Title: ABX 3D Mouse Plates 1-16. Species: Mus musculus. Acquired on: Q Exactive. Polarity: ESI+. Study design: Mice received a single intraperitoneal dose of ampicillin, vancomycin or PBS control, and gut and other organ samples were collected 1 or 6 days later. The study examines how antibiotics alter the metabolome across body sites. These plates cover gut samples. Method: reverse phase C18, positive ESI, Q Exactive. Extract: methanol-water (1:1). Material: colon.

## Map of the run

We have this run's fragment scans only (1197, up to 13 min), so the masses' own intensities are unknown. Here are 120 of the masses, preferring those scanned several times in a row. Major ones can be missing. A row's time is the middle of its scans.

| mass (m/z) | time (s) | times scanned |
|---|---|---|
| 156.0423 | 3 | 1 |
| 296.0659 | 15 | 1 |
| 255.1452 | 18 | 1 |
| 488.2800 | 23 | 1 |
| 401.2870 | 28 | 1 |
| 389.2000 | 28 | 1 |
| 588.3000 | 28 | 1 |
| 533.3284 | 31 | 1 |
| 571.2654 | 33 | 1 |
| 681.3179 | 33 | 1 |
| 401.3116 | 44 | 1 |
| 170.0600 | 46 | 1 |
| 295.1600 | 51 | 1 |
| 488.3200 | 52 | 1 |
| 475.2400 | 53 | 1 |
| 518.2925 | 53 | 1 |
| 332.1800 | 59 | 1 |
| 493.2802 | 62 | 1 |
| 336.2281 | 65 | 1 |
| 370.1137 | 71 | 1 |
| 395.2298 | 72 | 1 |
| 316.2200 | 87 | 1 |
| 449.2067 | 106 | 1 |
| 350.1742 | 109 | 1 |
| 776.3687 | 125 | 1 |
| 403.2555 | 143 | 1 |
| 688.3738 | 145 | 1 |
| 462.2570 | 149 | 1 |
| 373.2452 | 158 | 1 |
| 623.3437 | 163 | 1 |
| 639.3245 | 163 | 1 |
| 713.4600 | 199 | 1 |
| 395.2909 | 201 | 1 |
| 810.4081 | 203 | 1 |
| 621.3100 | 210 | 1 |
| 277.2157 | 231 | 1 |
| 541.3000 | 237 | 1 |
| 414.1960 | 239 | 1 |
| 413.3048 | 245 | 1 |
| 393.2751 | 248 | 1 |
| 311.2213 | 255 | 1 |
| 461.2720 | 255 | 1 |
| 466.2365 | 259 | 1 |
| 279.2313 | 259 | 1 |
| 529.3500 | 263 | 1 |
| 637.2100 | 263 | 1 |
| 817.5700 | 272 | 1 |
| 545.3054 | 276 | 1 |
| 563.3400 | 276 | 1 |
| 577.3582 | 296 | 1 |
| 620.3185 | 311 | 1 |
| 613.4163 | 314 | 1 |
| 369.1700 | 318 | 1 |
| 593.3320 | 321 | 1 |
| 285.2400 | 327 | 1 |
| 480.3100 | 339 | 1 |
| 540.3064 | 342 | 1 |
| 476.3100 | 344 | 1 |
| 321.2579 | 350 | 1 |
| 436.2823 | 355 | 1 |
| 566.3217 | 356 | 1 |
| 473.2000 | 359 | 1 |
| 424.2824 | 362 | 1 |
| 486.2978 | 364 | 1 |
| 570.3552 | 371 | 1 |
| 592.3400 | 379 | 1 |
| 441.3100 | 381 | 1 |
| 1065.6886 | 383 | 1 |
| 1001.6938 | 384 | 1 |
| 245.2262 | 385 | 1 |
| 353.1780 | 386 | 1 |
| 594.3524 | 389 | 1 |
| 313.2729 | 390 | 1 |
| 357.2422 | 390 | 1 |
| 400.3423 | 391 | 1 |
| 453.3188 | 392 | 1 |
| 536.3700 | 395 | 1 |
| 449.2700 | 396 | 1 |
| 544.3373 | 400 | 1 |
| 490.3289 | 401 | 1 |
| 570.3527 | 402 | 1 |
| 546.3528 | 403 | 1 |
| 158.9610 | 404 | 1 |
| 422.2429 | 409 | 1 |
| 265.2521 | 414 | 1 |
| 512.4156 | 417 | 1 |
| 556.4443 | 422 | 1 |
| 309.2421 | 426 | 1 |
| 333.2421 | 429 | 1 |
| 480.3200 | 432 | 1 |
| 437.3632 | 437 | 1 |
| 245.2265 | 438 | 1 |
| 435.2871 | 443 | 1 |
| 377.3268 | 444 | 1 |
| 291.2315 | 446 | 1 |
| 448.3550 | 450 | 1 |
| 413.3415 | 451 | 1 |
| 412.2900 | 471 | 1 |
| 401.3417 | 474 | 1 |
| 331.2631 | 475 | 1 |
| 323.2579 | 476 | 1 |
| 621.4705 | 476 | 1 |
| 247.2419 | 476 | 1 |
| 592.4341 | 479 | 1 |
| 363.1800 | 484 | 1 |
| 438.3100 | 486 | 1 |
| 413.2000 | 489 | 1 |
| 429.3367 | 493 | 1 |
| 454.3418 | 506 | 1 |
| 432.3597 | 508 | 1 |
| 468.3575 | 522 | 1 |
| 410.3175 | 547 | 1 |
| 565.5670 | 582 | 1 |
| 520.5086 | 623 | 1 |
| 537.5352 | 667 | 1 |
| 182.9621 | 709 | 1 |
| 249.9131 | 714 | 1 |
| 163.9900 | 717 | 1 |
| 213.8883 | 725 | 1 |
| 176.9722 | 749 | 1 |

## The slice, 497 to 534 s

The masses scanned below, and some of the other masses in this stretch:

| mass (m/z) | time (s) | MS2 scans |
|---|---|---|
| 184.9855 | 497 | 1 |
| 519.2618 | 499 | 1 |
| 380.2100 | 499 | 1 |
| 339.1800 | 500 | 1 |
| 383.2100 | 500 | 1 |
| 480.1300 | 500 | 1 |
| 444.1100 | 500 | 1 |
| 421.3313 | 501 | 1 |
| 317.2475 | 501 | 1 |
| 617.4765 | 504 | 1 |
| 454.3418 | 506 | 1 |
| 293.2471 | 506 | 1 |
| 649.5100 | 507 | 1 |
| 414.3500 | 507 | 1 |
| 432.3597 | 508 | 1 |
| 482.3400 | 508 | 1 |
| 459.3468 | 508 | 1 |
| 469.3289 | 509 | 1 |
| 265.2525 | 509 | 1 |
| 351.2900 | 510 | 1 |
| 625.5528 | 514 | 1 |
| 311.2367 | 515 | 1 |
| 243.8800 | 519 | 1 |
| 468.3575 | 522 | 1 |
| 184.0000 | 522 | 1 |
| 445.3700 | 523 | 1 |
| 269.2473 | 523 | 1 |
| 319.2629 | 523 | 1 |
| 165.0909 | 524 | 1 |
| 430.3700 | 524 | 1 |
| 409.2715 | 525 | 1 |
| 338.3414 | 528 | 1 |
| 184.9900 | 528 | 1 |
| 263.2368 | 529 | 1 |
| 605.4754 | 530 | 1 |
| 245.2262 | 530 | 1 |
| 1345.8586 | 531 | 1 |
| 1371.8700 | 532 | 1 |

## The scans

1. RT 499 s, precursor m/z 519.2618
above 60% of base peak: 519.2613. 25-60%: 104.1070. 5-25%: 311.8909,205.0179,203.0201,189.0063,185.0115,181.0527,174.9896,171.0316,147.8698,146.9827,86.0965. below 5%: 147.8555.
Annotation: Small ions: 104.1070 C5H14NO+, 86.0965 C5H12N+. Commonly read as 104.1070 (choline), though other structures fit.

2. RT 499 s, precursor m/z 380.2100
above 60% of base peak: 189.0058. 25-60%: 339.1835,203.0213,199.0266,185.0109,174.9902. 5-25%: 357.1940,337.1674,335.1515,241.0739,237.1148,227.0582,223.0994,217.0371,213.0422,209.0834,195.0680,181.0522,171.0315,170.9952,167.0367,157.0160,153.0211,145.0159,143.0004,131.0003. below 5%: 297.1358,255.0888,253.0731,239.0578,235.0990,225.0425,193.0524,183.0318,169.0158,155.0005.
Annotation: Likely metal adduct ion. Confidence 0.87.

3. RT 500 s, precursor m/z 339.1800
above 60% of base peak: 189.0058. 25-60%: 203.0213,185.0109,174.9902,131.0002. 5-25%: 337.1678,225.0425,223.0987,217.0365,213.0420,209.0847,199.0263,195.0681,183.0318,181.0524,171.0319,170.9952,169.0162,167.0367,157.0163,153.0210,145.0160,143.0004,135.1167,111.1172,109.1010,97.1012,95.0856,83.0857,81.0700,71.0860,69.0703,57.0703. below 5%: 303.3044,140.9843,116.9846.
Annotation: Tentative composition C18H27O6+. The call may need more than this one scan. Much of the strong signal is not assigned to this ion.

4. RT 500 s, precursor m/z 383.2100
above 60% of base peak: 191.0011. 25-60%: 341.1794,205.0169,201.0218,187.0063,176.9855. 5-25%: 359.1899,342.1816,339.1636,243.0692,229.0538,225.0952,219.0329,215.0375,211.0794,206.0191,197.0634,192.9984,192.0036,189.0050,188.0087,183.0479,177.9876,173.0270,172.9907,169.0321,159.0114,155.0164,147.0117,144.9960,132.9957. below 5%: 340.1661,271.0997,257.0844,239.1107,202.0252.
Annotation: Ranked ion formulas (unconfirmed): C17H35O7S+, score 0.58. The first would be C17H34O7S as [M+H]+.

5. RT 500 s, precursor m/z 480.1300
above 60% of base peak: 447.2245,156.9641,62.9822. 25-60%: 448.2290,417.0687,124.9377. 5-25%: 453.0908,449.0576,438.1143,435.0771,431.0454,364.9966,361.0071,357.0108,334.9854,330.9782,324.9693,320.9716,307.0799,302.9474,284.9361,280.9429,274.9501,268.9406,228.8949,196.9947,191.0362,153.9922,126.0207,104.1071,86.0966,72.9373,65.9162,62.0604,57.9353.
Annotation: Small ions: 104.1071 C5H14NO+, 86.0966 C5H12N+, 62.0604 C2H8NO+.

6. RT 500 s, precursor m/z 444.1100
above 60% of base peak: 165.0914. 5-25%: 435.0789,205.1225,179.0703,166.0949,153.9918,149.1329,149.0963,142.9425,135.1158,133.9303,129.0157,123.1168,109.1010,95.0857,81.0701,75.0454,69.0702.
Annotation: Small ions: 165.0914 C10H13O2+, 109.1010 C8H13+, 95.0857 C7H11+, 81.0701 C6H9+, 69.0702 C5H9+.

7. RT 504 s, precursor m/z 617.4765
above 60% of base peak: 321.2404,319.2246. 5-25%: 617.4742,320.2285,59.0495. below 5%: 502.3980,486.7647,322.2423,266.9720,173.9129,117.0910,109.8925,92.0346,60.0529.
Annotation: C36H66NaO6+; most likely C36H66O6 as [M+Na]+. No structure assigned. Confidence 0.76.

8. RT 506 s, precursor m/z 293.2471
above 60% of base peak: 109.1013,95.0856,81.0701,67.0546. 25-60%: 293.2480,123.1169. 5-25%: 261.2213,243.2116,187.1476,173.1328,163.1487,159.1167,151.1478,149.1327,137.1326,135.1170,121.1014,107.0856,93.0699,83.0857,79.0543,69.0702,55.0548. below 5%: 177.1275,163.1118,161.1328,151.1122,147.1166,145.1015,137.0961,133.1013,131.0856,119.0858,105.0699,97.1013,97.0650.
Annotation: Tentatively the lipid FA 18:3 methyl ester (C19H32O2, [M+H]+). Confidence 0.59.

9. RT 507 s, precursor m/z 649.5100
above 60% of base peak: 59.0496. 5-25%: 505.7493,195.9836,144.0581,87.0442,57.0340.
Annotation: Small ions: 87.0442 C4H7O2+, 59.0496 C3H7O+, 57.0340 C3H5O+.

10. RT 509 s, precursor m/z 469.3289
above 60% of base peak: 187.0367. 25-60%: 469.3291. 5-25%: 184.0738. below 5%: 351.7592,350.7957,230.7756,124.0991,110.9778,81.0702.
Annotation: Tentative composition C28H46NaO4+. This ion alone may not settle the call. Confidence 0.58.

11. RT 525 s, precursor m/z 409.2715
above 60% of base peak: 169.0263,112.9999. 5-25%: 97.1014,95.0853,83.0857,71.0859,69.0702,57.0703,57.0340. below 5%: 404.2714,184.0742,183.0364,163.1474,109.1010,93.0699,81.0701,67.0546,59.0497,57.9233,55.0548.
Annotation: Peaks explained: 169.0263 C4H10O5P+, 112.9999 CH6O4P+, 97.1014 C7H13+, 57.0340 C3H5O+. C20H42O6P+; most likely C20H41O6P as [M+H]+. No structure assigned. Confidence 0.90.
Possible structures for C20H41O6P [M+H]+ (probability):
- CCCCCCCCCCCCCCCC1OCC(COP(=O)(O)OC)O1 (in silico) (19%)
- none of these (81%)

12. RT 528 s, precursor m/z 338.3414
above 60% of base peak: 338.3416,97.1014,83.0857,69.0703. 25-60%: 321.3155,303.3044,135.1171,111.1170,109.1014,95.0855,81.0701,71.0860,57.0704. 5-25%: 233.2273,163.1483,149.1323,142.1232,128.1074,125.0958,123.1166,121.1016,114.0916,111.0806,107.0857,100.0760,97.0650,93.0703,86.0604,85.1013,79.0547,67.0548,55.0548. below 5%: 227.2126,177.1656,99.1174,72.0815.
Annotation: Neutral losses: NH3 to 321.3155, H2O + NH3 to 303.3044. Peaks explained: 97.1014 C7H13+, 83.0857 C6H11+, 69.0703 C5H9+. C22H44NO+; most likely C22H43NO as [M+H]+. No structure assigned. Confidence 0.93.

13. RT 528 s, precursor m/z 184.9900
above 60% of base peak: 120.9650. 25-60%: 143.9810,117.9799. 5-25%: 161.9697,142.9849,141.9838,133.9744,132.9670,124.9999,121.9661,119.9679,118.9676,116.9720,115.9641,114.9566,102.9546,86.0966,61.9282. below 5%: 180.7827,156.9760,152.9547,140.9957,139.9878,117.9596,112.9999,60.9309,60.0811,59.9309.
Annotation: Likely inorganic or metal-containing ion. Confidence 0.80.

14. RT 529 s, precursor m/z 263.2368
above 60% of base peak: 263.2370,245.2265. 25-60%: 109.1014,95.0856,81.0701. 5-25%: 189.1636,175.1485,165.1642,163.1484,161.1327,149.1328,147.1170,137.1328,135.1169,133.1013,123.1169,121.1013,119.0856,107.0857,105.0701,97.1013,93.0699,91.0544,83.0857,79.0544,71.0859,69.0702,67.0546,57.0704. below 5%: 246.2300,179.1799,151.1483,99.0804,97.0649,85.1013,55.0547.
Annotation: Neutral losses: H2O to 245.2265. Composition C18H31O+; not identified further. Confidence 1.00. Class: Fatty Acyls.

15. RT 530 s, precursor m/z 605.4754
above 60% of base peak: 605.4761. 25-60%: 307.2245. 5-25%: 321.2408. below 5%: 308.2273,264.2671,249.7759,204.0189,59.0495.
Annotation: Tentative composition C35H66NaO6+.

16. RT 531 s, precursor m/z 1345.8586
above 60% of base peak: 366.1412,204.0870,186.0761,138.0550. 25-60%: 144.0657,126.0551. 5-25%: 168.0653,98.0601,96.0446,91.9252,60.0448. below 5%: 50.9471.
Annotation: Small ions: 144.0657 C6H10NO3+, 138.0550 C7H8NO2+, 126.0551 C6H8NO2+, 96.0446 C5H6NO+, 60.0448 C2H6NO+.

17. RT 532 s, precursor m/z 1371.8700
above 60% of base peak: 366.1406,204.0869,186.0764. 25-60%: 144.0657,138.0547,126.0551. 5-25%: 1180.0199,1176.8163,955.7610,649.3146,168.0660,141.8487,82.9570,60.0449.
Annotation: Small ions: 168.0660 C8H10NO3+, 144.0657 C6H10NO3+, 138.0547 C7H8NO2+, 126.0551 C6H8NO2+, 60.0449 C2H6NO+.

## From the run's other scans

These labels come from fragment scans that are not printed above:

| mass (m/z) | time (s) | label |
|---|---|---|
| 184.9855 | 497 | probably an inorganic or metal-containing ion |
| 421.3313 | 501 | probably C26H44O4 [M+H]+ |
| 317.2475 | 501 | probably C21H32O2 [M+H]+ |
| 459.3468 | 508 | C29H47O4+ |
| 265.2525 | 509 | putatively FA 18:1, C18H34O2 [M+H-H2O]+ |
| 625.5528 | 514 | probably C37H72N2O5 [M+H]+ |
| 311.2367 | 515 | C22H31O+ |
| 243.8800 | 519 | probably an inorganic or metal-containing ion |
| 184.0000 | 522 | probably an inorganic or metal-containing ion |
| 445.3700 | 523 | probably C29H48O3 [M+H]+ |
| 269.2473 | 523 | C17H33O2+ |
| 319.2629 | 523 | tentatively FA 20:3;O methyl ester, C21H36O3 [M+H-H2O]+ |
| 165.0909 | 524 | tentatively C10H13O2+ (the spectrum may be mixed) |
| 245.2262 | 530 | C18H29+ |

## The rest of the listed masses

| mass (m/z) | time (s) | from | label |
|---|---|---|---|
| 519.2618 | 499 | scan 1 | no label |
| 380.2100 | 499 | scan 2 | probably a metal adduct ion |
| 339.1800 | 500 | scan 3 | tentatively C18H27O6+ (the spectrum may be mixed) |
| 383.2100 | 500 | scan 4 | no label |
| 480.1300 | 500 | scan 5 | no label |
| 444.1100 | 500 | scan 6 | no label |
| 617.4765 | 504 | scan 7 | probably C36H66O6 [M+Na]+ |
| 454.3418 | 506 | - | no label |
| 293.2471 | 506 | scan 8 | tentatively FA 18:3 methyl ester, C19H32O2 [M+H]+ |
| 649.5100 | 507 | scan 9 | no label |
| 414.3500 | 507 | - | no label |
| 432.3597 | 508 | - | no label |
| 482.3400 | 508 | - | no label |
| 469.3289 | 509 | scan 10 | tentatively C28H46NaO4+ |
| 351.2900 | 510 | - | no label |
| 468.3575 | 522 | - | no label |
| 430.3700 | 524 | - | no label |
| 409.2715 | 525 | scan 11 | probably C20H41O6P [M+H]+ |
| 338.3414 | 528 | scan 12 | probably C22H43NO [M+H]+ |
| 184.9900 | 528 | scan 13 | probably an inorganic or metal-containing ion |
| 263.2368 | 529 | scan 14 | C18H31O+ |
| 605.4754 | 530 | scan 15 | tentatively C35H66NaO6+ |
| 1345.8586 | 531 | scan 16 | no label |
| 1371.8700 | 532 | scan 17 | no label |